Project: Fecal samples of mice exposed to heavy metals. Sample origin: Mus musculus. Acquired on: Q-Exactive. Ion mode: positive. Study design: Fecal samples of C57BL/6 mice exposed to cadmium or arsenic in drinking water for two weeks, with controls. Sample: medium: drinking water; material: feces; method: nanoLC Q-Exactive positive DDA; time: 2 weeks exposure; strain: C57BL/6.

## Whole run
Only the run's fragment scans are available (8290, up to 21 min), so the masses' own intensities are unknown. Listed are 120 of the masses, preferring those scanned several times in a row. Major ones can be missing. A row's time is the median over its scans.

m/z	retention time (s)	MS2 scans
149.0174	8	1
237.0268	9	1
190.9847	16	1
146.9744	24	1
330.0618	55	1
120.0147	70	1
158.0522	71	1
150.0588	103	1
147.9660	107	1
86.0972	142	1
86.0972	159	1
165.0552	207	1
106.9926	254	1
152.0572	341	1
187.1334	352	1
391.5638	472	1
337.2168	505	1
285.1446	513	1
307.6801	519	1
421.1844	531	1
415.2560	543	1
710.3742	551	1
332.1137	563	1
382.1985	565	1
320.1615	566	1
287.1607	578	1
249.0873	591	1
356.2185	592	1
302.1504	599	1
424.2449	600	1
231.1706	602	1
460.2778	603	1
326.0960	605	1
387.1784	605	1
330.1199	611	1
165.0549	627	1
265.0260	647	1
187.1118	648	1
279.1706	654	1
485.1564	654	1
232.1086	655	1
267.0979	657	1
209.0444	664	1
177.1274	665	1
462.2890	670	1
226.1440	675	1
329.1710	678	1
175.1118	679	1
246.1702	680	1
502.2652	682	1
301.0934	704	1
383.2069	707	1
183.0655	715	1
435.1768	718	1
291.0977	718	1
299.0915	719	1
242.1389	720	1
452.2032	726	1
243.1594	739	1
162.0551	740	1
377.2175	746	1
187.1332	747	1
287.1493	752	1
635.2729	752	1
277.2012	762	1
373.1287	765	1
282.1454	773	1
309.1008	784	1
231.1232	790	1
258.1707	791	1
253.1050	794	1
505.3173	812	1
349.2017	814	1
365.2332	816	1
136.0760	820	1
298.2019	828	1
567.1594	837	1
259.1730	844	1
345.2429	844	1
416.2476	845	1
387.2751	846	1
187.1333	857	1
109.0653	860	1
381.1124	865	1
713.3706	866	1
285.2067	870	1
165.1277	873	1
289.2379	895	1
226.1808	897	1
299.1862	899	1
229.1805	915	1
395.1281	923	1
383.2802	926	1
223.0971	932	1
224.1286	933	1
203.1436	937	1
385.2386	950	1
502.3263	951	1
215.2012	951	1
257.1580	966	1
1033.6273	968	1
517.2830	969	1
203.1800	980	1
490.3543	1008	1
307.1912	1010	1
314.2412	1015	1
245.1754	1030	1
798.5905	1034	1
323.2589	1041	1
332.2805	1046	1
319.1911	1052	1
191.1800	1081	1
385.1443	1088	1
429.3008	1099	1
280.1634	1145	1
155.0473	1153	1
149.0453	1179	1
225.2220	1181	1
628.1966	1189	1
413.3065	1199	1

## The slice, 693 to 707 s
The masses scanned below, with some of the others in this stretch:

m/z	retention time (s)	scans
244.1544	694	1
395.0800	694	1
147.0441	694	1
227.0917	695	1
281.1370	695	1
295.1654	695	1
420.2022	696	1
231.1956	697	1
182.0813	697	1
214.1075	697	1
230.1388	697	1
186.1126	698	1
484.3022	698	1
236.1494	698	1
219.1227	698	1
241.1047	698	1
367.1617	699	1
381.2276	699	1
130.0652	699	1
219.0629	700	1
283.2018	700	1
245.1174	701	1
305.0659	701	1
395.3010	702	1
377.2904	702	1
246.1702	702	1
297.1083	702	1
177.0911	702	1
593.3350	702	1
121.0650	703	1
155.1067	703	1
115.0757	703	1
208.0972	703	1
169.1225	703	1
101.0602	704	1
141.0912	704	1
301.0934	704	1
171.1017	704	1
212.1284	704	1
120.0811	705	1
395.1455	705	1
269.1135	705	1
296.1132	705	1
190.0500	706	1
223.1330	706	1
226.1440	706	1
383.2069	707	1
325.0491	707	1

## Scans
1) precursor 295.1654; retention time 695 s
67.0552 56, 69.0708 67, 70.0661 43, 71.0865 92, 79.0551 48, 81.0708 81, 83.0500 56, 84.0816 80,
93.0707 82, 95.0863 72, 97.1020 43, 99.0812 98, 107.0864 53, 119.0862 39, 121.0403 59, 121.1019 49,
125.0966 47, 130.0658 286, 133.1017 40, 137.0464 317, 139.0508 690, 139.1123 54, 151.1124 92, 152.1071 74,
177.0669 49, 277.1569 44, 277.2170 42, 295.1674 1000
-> Fragments with one fitting formula: 139.0508 C6H7N2O2+, 133.1017 C10H13+, 130.0658 C9H8N+, 121.1019 C9H13+, 119.0862 C9H11+, 107.0864 C8H11+, 99.0812 C6H11O+, 97.1020 C7H13+, 95.0863 C7H11+, 93.0707 C7H9+, 84.0816 C5H10N+, 83.0500 C5H7O+, 81.0708 C6H9+, 79.0551 C6H7+, 71.0865 C5H11+, 70.0661 C4H8N+, 69.0708 C5H9+, 67.0552 C5H7+. No confident formula. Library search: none.

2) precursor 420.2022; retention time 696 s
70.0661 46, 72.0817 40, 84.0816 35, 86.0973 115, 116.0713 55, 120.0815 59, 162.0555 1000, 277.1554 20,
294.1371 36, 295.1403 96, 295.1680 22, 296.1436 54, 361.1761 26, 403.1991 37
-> Fragments with one fitting formula: 120.0815 C8H10N+, 116.0713 C5H10NO2+, 86.0973 C5H12N+. No confident formula. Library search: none.

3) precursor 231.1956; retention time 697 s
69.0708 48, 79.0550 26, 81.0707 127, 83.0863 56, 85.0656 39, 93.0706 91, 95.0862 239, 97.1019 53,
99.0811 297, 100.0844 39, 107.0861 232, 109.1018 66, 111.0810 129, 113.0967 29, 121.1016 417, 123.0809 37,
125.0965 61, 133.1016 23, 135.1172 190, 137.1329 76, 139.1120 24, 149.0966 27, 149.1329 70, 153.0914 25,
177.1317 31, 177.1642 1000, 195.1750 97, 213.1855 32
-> Level 3: related to the [M+H]+ ion of 12-Hydroxy lauric acid, O=C(O)CCCCCCCCCCCO, with +CH2 (+14.0157 Da). So [M+H]+ of C13H26O3. Probably one more CH2 (methylated form or homolog); the site is not known. The scaffold is a hypothesis.
Peak assignments:
- 69.0708 C5H9+
- 79.0550 C6H7+
- 81.0707 C6H9+
- 83.0863 C6H11+
- 85.0656 C5H9O+
- 93.0706 C7H9+
- 95.0862 C7H11+
- 97.1019 C7H13+
- 99.0811 C6H11O+
- 107.0861 C8H11+
- 109.1018 C8H13+
- 111.0810 C7H11O+
- 113.0967 C7H13O+
- 121.1016 C9H13+
- 125.0965 C8H13O+
- 135.1172 C10H15+
- 137.1329 C10H17+
- 149.1329 C11H17+
- 177.1642 C13H21+ (loss of 3 H2O)
- 195.1750 C13H23O+ (loss of 2 H2O)
- 213.1855 C13H25O2+ (loss of H2O)

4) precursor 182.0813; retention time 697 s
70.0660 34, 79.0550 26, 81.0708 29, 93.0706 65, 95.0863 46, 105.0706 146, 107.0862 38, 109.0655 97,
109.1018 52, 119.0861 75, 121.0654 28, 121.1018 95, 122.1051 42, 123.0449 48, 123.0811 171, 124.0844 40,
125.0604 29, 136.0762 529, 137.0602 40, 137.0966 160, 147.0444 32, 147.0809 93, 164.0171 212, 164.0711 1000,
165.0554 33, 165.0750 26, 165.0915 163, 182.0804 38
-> Likely formula C9H11NO3 ([M+H]+, ion C9H12NO3+).
Peak assignments:
- 93.0706 C7H9+ (loss of C2H3NO3)
- 95.0863 C7H11+ (loss of C2HNO3)
- 105.0706 C8H9+ (loss of CH3NO3)
- 109.0655 C7H9O+ (loss of C2H3NO2)
- 123.0449 C7H7O2+ (loss of C2H5NO)
- 123.0811 C8H11O+ (loss of CHNO2)
- 136.0762 C8H10NO+ (loss of CH2O2)
- 137.0602 C8H9O2+ (loss of CH3NO)
- 164.0711 C9H10NO2+ (loss of H2O)
- 182.0804 C9H12NO3+ (precursor)

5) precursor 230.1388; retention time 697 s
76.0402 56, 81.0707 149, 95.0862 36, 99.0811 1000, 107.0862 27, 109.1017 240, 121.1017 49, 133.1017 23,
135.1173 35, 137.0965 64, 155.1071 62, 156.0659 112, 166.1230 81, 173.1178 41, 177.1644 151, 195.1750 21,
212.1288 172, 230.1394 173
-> Composition C11H20NO4+; not identified further. Likely class: Carboxylic acids and derivatives.
Peak assignments:
- 76.0402 C2H6NO2+
- 81.0707 C6H9+
- 99.0811 C6H11O+
- 109.1017 C8H13+
- 121.1017 C9H13+
- 137.0965 C9H13O+ (loss of C2H7NO3)
- 155.1071 C9H15O2+ (loss of C2H5NO2)
- 156.0659 C7H10NO3+ (loss of C4H10O)
- 166.1230 C10H16NO+ (loss of CH2O2 + H2O)
- 173.1178 C9H17O3+ (loss of C2H3NO)
- 212.1288 C11H18NO3+ (loss of H2O)
- 230.1394 C11H20NO4+ (precursor)

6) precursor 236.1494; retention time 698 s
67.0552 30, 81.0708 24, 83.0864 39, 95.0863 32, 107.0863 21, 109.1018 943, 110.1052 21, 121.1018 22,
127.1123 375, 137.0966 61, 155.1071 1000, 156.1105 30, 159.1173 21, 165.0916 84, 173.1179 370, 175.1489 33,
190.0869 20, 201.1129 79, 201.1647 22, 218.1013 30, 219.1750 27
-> [M+NH4]+ of C10H18O5; best candidate, uncertain: 2-Hydroxydecanedioic acid, O=C(O)CCCCCCCC(O)C(=O)O.
Peak assignments:
- 109.1018 C8H13+
- 127.1123 C8H15O+
- 137.0966 C9H13O+
- 155.1071 C9H15O2+
- 165.0916 C10H13O2+
- 173.1179 C9H17O3+ (loss of CH5NO2)
- 201.1129 C10H17O4+ (loss of H2O + NH3)
Ranked candidates for C10H18O5 [M+NH4]+:
- 51% 2-Hydroxydecanedioic acid, O=C(O)CCCCCCCC(O)C(=O)O
- 49% something else

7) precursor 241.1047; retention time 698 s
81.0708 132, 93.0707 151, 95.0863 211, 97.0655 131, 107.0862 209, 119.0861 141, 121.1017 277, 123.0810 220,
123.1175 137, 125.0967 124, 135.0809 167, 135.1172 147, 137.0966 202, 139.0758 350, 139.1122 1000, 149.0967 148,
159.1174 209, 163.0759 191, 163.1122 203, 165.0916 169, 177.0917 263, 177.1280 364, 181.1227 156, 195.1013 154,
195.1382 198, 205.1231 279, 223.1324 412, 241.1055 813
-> Appears at about the same time as scan 6, and together they fit one molecule, C10H18O5, as [M+NH4]+ there and [M+Na]+ here. So this ion is probably C10H18NaO5+.
Peak assignments:
- 81.0708 C6H9+
- 93.0707 C7H9+
- 95.0863 C7H11+
- 97.0655 C6H9O+
- 107.0862 C8H11+
- 119.0861 C9H11+
- 121.1017 C9H13+
- 123.0810 C8H11O+
- 123.1175 C9H15+
- 125.0967 C8H13O+
- 135.0809 C9H11O+
- 137.0966 C9H13O+
- 139.0758 C8H11O2+
- 139.1122 C9H15O+
- 149.0967 C10H13O+
- 163.0759 C10H11O2+
- 165.0916 C10H13O2+
- 195.1013 C9H16NaO3+ (loss of CH2O2)
- 241.1055 C10H18NaO5+ (precursor)

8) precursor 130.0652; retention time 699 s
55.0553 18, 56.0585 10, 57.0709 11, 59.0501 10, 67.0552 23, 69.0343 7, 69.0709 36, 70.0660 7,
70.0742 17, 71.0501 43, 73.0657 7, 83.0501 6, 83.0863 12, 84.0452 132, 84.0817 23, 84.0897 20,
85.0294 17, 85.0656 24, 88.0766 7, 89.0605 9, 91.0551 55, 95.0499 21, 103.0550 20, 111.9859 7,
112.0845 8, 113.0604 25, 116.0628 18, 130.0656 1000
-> Best ion formula, uncertain: C9H8N+.

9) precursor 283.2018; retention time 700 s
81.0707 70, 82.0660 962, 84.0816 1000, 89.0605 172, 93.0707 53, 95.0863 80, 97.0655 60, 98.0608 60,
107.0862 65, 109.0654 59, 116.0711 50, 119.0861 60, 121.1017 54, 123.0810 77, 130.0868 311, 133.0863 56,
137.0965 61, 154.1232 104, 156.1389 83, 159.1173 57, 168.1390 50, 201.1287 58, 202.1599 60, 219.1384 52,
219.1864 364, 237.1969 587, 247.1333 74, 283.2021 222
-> Ion C15H27N2O3+; neutral C15H26N2O3, RDBE 4; structure open.
Peak assignments:
- 81.0707 C6H9+
- 82.0660 C5H8N+
- 84.0816 C5H10N+
- 93.0707 C7H9+
- 95.0863 C7H11+
- 97.0655 C6H9O+
- 98.0608 C5H8NO+
- 107.0862 C8H11+
- 109.0654 C7H9O+
- 116.0711 C5H10NO2+
- 119.0861 C9H11+
- 121.1017 C9H13+
- 123.0810 C8H11O+
- 130.0868 C6H12NO2+
- 137.0965 C9H13O+
- 154.1232 C9H16NO+
- 156.1389 C9H18NO+
- 159.1173 C12H15+
- 168.1390 C10H18NO+
- 201.1287 C14H17O+
- 202.1599 C14H20N+
- 219.1384 C14H19O2+
- 219.1864 C14H23N2+ (loss of CH2O2 + H2O)
- 237.1969 C14H25N2O+ (loss of CH2O2)
- 283.2021 C15H27N2O3+ (precursor)

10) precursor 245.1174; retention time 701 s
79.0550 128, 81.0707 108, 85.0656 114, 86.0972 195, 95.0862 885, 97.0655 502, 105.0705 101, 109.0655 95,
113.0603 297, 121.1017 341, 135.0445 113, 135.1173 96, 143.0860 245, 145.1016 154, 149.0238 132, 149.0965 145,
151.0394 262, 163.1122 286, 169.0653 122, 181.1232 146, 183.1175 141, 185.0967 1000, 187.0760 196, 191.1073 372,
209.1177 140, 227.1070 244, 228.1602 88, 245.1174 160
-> Level 4: C15H17O3+.
Peak assignments:
- 79.0550 C6H7+
- 81.0707 C6H9+
- 85.0656 C5H9O+
- 95.0862 C7H11+
- 97.0655 C6H9O+
- 105.0705 C8H9+
- 109.0655 C7H9O+
- 113.0603 C6H9O2+
- 121.1017 C9H13+
- 135.0445 C8H7O2+
- 143.0860 C11H11+
- 145.1016 C11H13+
- 149.0238 C8H5O3+ (loss of C7H12)
- 149.0965 C10H13O+ (loss of C5H4O2)
- 151.0394 C8H7O3+ (loss of C7H10)
- 163.1122 C11H15O+ (loss of C4H2O2)
- 169.0653 C12H9O+ (loss of C3H8O2)
- 183.1175 C14H15+ (loss of CH2O3)
- 185.0967 C13H13O+ (loss of C2H4O2)
- 187.0760 C12H11O2+ (loss of C3H6O)
- 191.1073 C12H15O2+ (loss of C3H2O)
- 227.1070 C15H15O2+ (loss of H2O)
- 245.1174 C15H17O3+ (precursor)

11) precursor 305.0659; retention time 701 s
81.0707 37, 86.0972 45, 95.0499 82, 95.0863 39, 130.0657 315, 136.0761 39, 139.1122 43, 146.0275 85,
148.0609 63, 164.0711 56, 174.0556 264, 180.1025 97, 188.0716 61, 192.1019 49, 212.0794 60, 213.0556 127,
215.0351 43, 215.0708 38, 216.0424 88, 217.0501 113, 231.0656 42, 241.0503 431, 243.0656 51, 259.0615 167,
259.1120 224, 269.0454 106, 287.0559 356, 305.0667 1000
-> Mass differences fit H2O to 287.0559, 2 H2O to 269.0454, CH2O2 to 259.0615, CH2O2 + H2O to 241.0503. Fragments with one fitting formula: 130.0657 C9H8N+, 95.0863 C7H11+, 95.0499 C6H7O+, 86.0972 C5H12N+, 81.0707 C6H9+. No confident formula. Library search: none.

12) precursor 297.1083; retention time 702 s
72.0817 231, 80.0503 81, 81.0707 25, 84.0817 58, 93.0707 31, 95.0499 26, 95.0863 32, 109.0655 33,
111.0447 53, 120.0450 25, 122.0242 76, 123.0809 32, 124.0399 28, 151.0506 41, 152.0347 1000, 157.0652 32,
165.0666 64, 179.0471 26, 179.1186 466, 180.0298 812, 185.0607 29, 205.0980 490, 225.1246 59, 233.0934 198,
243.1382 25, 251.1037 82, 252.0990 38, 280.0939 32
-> Likely formula C13H16N2O6 ([M+H]+, ion C13H17N2O6+). Likely class: Carboxylic acids and derivatives.
Peak assignments:
- 72.0817 C4H10N+
- 80.0503 C5H6N+
- 84.0817 C5H10N+
- 111.0447 C6H7O2+
- 122.0242 C6H4NO2+
- 151.0506 C7H7N2O2+
- 152.0347 C7H6NO3+
- 165.0666 C8H9N2O2+
- 179.1186 C10H15N2O+
- 180.0298 C8H6NO4+
- 205.0980 C11H13N2O2+ (loss of C2H4O4)
- 225.1246 C11H17N2O3+ (loss of C2O3)
- 233.0934 C12H13N2O3+ (loss of CH2O2 + H2O)
- 251.1037 C12H15N2O4+ (loss of CH2O2)

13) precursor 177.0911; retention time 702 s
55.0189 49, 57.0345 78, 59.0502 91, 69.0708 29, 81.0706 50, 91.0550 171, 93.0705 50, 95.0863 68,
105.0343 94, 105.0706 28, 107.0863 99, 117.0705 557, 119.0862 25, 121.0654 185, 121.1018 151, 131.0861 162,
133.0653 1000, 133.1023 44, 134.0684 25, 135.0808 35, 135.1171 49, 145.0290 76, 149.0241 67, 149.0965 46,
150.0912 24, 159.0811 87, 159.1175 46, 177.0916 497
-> Composition C11H13O2+; not identified further.
Peak assignments:
- 55.0189 C3H3O+
- 57.0345 C3H5O+
- 59.0502 C3H7O+
- 81.0706 C6H9+ (loss of C5H4O2)
- 91.0550 C7H7+ (loss of C4H6O2)
- 93.0705 C7H9+ (loss of C4H4O2)
- 95.0863 C7H11+ (loss of C4H2O2)
- 105.0343 C7H5O+ (loss of C4H8O)
- 107.0863 C8H11+ (loss of C3H2O2)
- 117.0705 C9H9+ (loss of C2H4O2)
- 121.0654 C8H9O+ (loss of C3H4O)
- 121.1018 C9H13+ (loss of C2O2)
- 131.0861 C10H11+ (loss of CH2O2)
- 133.0653 C9H9O+ (loss of C2H4O)
- 133.1023 C10H13+ (loss of CO2)
- 149.0965 C10H13O+ (loss of CO)
- 159.0811 C11H11O+ (loss of H2O)
- 177.0916 C11H13O2+ (precursor)

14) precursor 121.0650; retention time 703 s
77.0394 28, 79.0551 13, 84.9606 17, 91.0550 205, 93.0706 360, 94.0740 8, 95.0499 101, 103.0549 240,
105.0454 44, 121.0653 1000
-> Composition C8H9O+; not identified further.
Peak assignments:
- 77.0394 C6H5+ (loss of C2H4O)
- 91.0550 C7H7+ (loss of CH2O)
- 93.0706 C7H9+ (loss of CO)
- 95.0499 C6H7O+ (loss of C2H2)
- 103.0549 C8H7+ (loss of H2O)
- 121.0653 C8H9O+ (precursor)

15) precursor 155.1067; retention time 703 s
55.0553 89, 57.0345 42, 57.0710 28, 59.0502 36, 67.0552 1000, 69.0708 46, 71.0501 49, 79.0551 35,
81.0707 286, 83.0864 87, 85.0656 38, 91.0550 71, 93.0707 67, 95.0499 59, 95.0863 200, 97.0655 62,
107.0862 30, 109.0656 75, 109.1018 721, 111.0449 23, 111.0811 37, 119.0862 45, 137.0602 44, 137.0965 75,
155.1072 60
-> Composition C9H15O2+; not identified further.
Peak assignments:
- 55.0553 C4H7+
- 57.0345 C3H5O+ (loss of C6H10O)
- 67.0552 C5H7+ (loss of C4H8O2)
- 69.0708 C5H9+ (loss of C4H6O2)
- 71.0501 C4H7O+ (loss of C5H8O)
- 81.0707 C6H9+ (loss of C3H6O2)
- 83.0864 C6H11+ (loss of C3H4O2)
- 91.0550 C7H7+
- 93.0707 C7H9+ (loss of C2H6O2)
- 95.0499 C6H7O+ (loss of C3H8O)
- 95.0863 C7H11+ (loss of C2H4O2)
- 97.0655 C6H9O+ (loss of C3H6O)
- 109.0656 C7H9O+ (loss of C2H6O)
- 109.1018 C8H13+ (loss of CH2O2)
- 119.0862 C9H11+ (loss of 2 H2O)
- 137.0965 C9H13O+ (loss of H2O)
- 155.1072 C9H15O2+ (precursor)

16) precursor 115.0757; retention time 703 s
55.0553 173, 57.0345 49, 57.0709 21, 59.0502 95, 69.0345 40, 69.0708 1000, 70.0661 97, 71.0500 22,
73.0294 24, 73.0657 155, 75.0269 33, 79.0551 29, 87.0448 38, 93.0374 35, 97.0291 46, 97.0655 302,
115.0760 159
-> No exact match. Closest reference: Mevalolactone, CC1(O)CCOC(=O)C1 ([M+H]+ 131.0703), shifted by -15.9949 (-O). Formula C6H10O2, [M+H]+. Most simply one oxygen fewer (a deoxy form), position undetermined. The link is tentative.
Peak assignments:
- 55.0553 C4H7+ (loss of C2H4O2)
- 57.0709 C4H9+ (loss of C2H2O2)
- 59.0502 C3H7O+ (loss of C3H4O)
- 69.0345 C4H5O+ (loss of C2H6O)
- 69.0708 C5H9+ (loss of CH2O2)
- 71.0500 C4H7O+ (loss of C2H4O)
- 73.0657 C4H9O+ (loss of C2H2O)
- 79.0551 C6H7+ (loss of 2 H2O)
- 87.0448 C4H7O2+ (loss of C2H4)
- 97.0655 C6H9O+ (loss of H2O)
- 115.0760 C6H11O2+ (precursor)

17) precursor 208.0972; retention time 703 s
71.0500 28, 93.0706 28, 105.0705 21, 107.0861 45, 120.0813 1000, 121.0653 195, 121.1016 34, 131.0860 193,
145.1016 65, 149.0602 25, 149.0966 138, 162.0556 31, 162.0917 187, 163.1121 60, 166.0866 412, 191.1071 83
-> [M+H]+ of C11H13NO3; a weak lead is N-acetylphenylalanine, CC(=O)NC(Cc1ccccc1)C(=O)O or something close to it. Likely class: Carboxylic acids and derivatives.
Peak assignments:
- 107.0861 C8H11+
- 120.0813 C8H10N+ (loss of C3H4O3)
- 121.0653 C8H9O+ (loss of C3H5NO2)
- 131.0860 C10H11+ (loss of CH3NO3)
- 149.0966 C10H13O+ (loss of CHNO2)
- 162.0917 C10H12NO+ (loss of CH2O2)
- 166.0866 C9H12NO2+ (loss of C2H2O)
Ranked candidates for C11H13NO3 [M+H]+:
- 31% N-acetylphenylalanine, CC(=O)NC(Cc1ccccc1)C(=O)O
- 69% something else

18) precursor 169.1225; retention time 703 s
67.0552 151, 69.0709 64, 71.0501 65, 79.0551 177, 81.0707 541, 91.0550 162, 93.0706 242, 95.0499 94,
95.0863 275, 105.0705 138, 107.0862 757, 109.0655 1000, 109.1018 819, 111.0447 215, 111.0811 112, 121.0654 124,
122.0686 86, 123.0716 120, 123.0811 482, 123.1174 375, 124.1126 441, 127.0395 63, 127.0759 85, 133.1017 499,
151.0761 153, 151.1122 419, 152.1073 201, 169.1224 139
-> Likely formula C10H16O2 ([M+H]+, ion C10H17O2+).
Peak assignments:
- 67.0552 C5H7+
- 69.0709 C5H9+
- 71.0501 C4H7O+ (loss of C6H10O)
- 79.0551 C6H7+ (loss of C4H10O2)
- 81.0707 C6H9+ (loss of C4H8O2)
- 91.0550 C7H7+
- 93.0706 C7H9+ (loss of C3H8O2)
- 95.0499 C6H7O+ (loss of C4H10O)
- 95.0863 C7H11+ (loss of C3H6O2)
- 105.0705 C8H9+
- 107.0862 C8H11+ (loss of C2H6O2)
- 109.0655 C7H9O+ (loss of C3H8O)
- 109.1018 C8H13+ (loss of C2H4O2)
- 111.0447 C6H7O2+ (loss of C4H10)
- 111.0811 C7H11O+ (loss of C3H6O)
- 121.0654 C8H9O+
- 123.0811 C8H11O+ (loss of C2H6O)
- 123.1174 C9H15+ (loss of CH2O2)
- 127.0759 C7H11O2+ (loss of C3H6)
- 133.1017 C10H13+ (loss of 2 H2O)
- 151.1122 C10H15O+ (loss of H2O)
- 169.1224 C10H17O2+ (precursor)
Ranked candidates for C10H16O2 [M+H]+:
- 11% diosphenol, CC1=C(O)C(=O)C(C(C)C)CC1
- 5% Geranic acid, CC(C)=CCCC(C)=CC(=O)O
- 4% Massoia lactone, CCCCCC1CC=CC(=O)O1
- 80% something else

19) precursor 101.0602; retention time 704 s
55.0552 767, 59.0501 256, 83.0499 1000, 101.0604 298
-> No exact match. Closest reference: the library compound, Cc1cc(O)c(C)o1 ([M+H]+ 113.0597), shifted by -12.0000 (-C). So [M+H]+ of C5H8O2. The scaffold is a hypothesis.
Peak assignments:
- 55.0552 C4H7+ (loss of CH2O2)
- 59.0501 C3H7O+ (loss of C2H2O)
- 83.0499 C5H7O+ (loss of H2O)
- 101.0604 C5H9O2+ (precursor)

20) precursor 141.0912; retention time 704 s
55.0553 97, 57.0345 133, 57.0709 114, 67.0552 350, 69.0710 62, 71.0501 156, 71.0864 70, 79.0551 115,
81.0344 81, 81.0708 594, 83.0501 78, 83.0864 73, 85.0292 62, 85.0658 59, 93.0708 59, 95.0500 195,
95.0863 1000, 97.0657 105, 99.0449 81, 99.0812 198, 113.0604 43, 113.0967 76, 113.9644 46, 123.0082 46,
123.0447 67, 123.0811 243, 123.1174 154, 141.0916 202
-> Likely formula C8H12O2 ([M+H]+, ion C8H13O2+).
Peak assignments:
- 55.0553 C4H7+ (loss of C4H6O2)
- 57.0345 C3H5O+ (loss of C5H8O)
- 57.0709 C4H9+ (loss of C4H4O2)
- 67.0552 C5H7+ (loss of C3H6O2)
- 69.0710 C5H9+ (loss of C3H4O2)
- 71.0501 C4H7O+ (loss of C4H6O)
- 71.0864 C5H11+ (loss of C3H2O2)
- 79.0551 C6H7+ (loss of C2H6O2)
- 81.0344 C5H5O+ (loss of C3H8O)
- 81.0708 C6H9+ (loss of C2H4O2)
- 83.0501 C5H7O+ (loss of C3H6O)
- 83.0864 C6H11+ (loss of C2H2O2)
- 85.0292 C4H5O2+ (loss of C4H8)
- 85.0658 C5H9O+ (loss of C3H4O)
- 93.0708 C7H9+ (loss of CH4O2)
- 95.0500 C6H7O+ (loss of C2H6O)
- 95.0863 C7H11+ (loss of CH2O2)
- 97.0657 C6H9O+ (loss of C2H4O)
- 99.0449 C5H7O2+ (loss of C3H6)
- 99.0812 C6H11O+ (loss of C2H2O)
- 113.0604 C6H9O2+ (loss of C2H4)
- 113.0967 C7H13O+ (loss of CO)
- 123.0811 C8H11O+ (loss of H2O)
- 141.0916 C8H13O2+ (precursor)

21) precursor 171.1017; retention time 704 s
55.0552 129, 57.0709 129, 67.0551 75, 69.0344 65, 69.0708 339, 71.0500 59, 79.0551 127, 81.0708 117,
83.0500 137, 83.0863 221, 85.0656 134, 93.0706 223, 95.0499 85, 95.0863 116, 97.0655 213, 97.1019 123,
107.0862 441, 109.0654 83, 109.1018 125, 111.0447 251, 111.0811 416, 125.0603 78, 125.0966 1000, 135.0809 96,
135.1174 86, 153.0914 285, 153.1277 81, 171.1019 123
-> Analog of 6-[(2Z)-pent-2-en-1-yl]oxan-2-one (CCC=CCC1CCCC(=O)O1); mass difference +1.9793, +O -CH2. That gives C9H14O3 ([M+H]+). Treat the relationship as a lead only.
Peak assignments:
- 55.0552 C4H7+
- 67.0551 C5H7+
- 69.0344 C4H5O+
- 69.0708 C5H9+
- 71.0500 C4H7O+
- 79.0551 C6H7+ (loss of C3H8O3)
- 81.0708 C6H9+ (loss of C3H6O3)
- 83.0500 C5H7O+ (loss of C4H8O2)
- 83.0863 C6H11+ (loss of C3H4O3)
- 85.0656 C5H9O+ (loss of C4H6O2)
- 93.0706 C7H9+ (loss of C2H6O3)
- 95.0499 C6H7O+ (loss of C3H8O2)
- 95.0863 C7H11+ (loss of C2H4O3)
- 97.0655 C6H9O+ (loss of C3H6O2)
- 97.1019 C7H13+ (loss of C2H2O3)
- 107.0862 C8H11+ (loss of CH2O2 + H2O)
- 109.0654 C7H9O+ (loss of C2H6O2)
- 109.1018 C8H13+ (loss of CH2O3)
- 111.0447 C6H7O2+ (loss of C3H8O)
- 111.0811 C7H11O+ (loss of C2H4O2)
- 125.0603 C7H9O2+ (loss of C2H6O)
- 125.0966 C8H13O+ (loss of CH2O2)
- 135.0809 C9H11O+ (loss of 2 H2O)
- 153.0914 C9H13O2+ (loss of H2O)
- 171.1019 C9H15O3+ (precursor)

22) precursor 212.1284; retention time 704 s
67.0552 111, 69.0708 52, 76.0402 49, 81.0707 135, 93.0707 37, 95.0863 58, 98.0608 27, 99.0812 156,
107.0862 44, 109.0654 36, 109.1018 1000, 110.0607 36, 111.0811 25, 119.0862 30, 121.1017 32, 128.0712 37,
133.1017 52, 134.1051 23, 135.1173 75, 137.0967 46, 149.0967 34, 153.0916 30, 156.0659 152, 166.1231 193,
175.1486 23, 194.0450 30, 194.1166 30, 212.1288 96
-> Level 3: related to FA 9:2, with +C2H3NO (+57.0215 Da). Formula C11H17NO3, [M+H]+. The link is tentative.
Peak assignments:
- 67.0552 C5H7+
- 69.0708 C5H9+
- 81.0707 C6H9+
- 93.0707 C7H9+
- 95.0863 C7H11+
- 99.0812 C6H11O+
- 107.0862 C8H11+
- 109.0654 C7H9O+
- 109.1018 C8H13+
- 111.0811 C7H11O+
- 119.0862 C9H11+ (loss of C2H7NO3)
- 128.0712 C6H10NO2+ (loss of C5H8O)
- 137.0967 C9H13O+ (loss of C2H5NO2)
- 156.0659 C7H10NO3+ (loss of C4H8)
- 166.1231 C10H16NO+ (loss of CH2O2)
- 212.1288 C11H18NO3+ (precursor)

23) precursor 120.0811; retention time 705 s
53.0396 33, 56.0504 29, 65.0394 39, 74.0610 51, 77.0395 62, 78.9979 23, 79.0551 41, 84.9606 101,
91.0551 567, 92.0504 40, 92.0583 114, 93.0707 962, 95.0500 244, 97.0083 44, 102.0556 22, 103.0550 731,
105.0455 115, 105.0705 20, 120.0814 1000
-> Composition C8H10N+; not identified further. Possibly formed in the source.
Peak assignments:
- 65.0394 C5H5+ (loss of C3H5N)
- 77.0395 C6H5+ (loss of C2H5N)
- 79.0551 C6H7+ (loss of C2H3N)
- 91.0551 C7H7+ (loss of CH3N)
- 92.0504 C6H6N+ (loss of C2H4)
- 93.0707 C7H9+ (loss of HCN)
- 103.0550 C8H7+ (loss of NH3)
- 120.0814 C8H10N+ (precursor)

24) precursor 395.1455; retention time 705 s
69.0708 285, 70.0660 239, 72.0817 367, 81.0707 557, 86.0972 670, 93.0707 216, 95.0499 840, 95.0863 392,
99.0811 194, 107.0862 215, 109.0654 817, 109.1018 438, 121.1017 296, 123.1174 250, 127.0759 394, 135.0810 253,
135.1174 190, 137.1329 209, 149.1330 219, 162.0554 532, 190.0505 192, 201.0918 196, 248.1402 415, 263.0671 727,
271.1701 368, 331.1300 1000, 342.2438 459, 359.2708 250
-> Mass differences fit CH2O2 + H2O to 331.1300. Candidate ion formulas, none certain: C18H23N2O8+ 0.54. Top candidate: [M+H]+ of C18H22N2O8. If C18H23N2O8+: assigned product ions: 331.1300 C17H19N2O5+, 263.0671 C12H11N2O5+, 201.0918 C13H13O2+, 190.0505 C10H8NO3+, 162.0554 C9H8NO2+, 149.1330 C11H17+, 137.1329 C10H17+, 135.1174 C10H15+, 135.0810 C9H11O+, 127.0759 C7H11O2+, 123.1174 C9H15+, 121.1017 C9H13+, 109.1018 C8H13+, 109.0654 C7H9O+, 107.0862 C8H11+, 99.0811 C6H11O+, 95.0863 C7H11+, 95.0499 C6H7O+, 93.0707 C7H9+, 86.0972 C5H12N+, 81.0707 C6H9+, 72.0817 C4H10N+, 70.0660 C4H8N+, 69.0708 C5H9+. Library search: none.

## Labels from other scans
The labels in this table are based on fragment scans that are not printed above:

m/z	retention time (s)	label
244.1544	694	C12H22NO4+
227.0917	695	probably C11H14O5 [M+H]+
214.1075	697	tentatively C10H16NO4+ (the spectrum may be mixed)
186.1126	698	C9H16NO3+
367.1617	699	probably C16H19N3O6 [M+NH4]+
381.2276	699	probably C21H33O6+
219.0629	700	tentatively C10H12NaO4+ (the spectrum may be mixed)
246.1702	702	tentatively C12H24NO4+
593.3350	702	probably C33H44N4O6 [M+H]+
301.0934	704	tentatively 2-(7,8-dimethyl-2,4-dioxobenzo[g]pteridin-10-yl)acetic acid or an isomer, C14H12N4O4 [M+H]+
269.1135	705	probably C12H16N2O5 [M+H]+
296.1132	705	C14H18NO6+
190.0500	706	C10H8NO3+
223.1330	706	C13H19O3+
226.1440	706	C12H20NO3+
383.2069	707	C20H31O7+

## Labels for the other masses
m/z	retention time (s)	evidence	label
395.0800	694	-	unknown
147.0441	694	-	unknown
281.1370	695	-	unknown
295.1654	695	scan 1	unknown
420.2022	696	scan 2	unknown
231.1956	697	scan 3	probably C13H26O3 [M+H]+
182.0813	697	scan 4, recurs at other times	probably C9H11NO3 [M+H]+ (perhaps background, or a peak's tail)
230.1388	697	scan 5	C11H20NO4+
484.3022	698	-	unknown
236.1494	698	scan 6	tentatively 2-Hydroxydecanedioic acid, C10H18O5 [M+NH4]+
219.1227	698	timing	probably [M+H]+ of the molecule that gives 236.1494 (tentatively 2-Hydroxydecanedioic acid)
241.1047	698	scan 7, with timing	probably [M+Na]+ of the molecule that gives 236.1494 (tentatively 2-Hydroxydecanedioic acid)
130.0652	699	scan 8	tentatively C9H8N+
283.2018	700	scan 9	C15H27N2O3+
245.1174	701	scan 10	C15H17O3+
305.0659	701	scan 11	unknown
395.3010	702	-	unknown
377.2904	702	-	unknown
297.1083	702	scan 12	probably C13H16N2O6 [M+H]+
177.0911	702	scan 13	C11H13O2+
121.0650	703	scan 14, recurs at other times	C8H9O+ (perhaps background, or a peak's tail)
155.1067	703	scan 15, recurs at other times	C9H15O2+ (perhaps background, or a peak's tail)
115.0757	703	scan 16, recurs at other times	probably C6H10O2 [M+H]+ (perhaps background, or a peak's tail)
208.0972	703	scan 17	tentatively N-acetylphenylalanine or an isomer, C11H13NO3 [M+H]+
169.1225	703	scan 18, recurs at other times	probably C10H16O2 [M+H]+ (perhaps background, or a peak's tail)
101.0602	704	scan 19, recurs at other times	probably C5H8O2 [M+H]+ (perhaps background, or a peak's tail)
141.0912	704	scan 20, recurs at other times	probably C8H12O2 [M+H]+ (perhaps background, or a peak's tail)
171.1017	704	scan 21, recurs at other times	probably C9H14O3 [M+H]+ (perhaps background, or a peak's tail)
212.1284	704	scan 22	probably C11H17NO3 [M+H]+
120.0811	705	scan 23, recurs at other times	C8H10N+ (perhaps background, or a peak's tail)
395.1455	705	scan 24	unknown
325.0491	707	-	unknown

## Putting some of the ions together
- At 698 s, 3 masses probably come from one molecule, tentatively 2-Hydroxydecanedioic acid (C10H18O5): 236.1494 [M+NH4]+, 219.1227 [M+H]+ and 241.1047 [M+Na]+.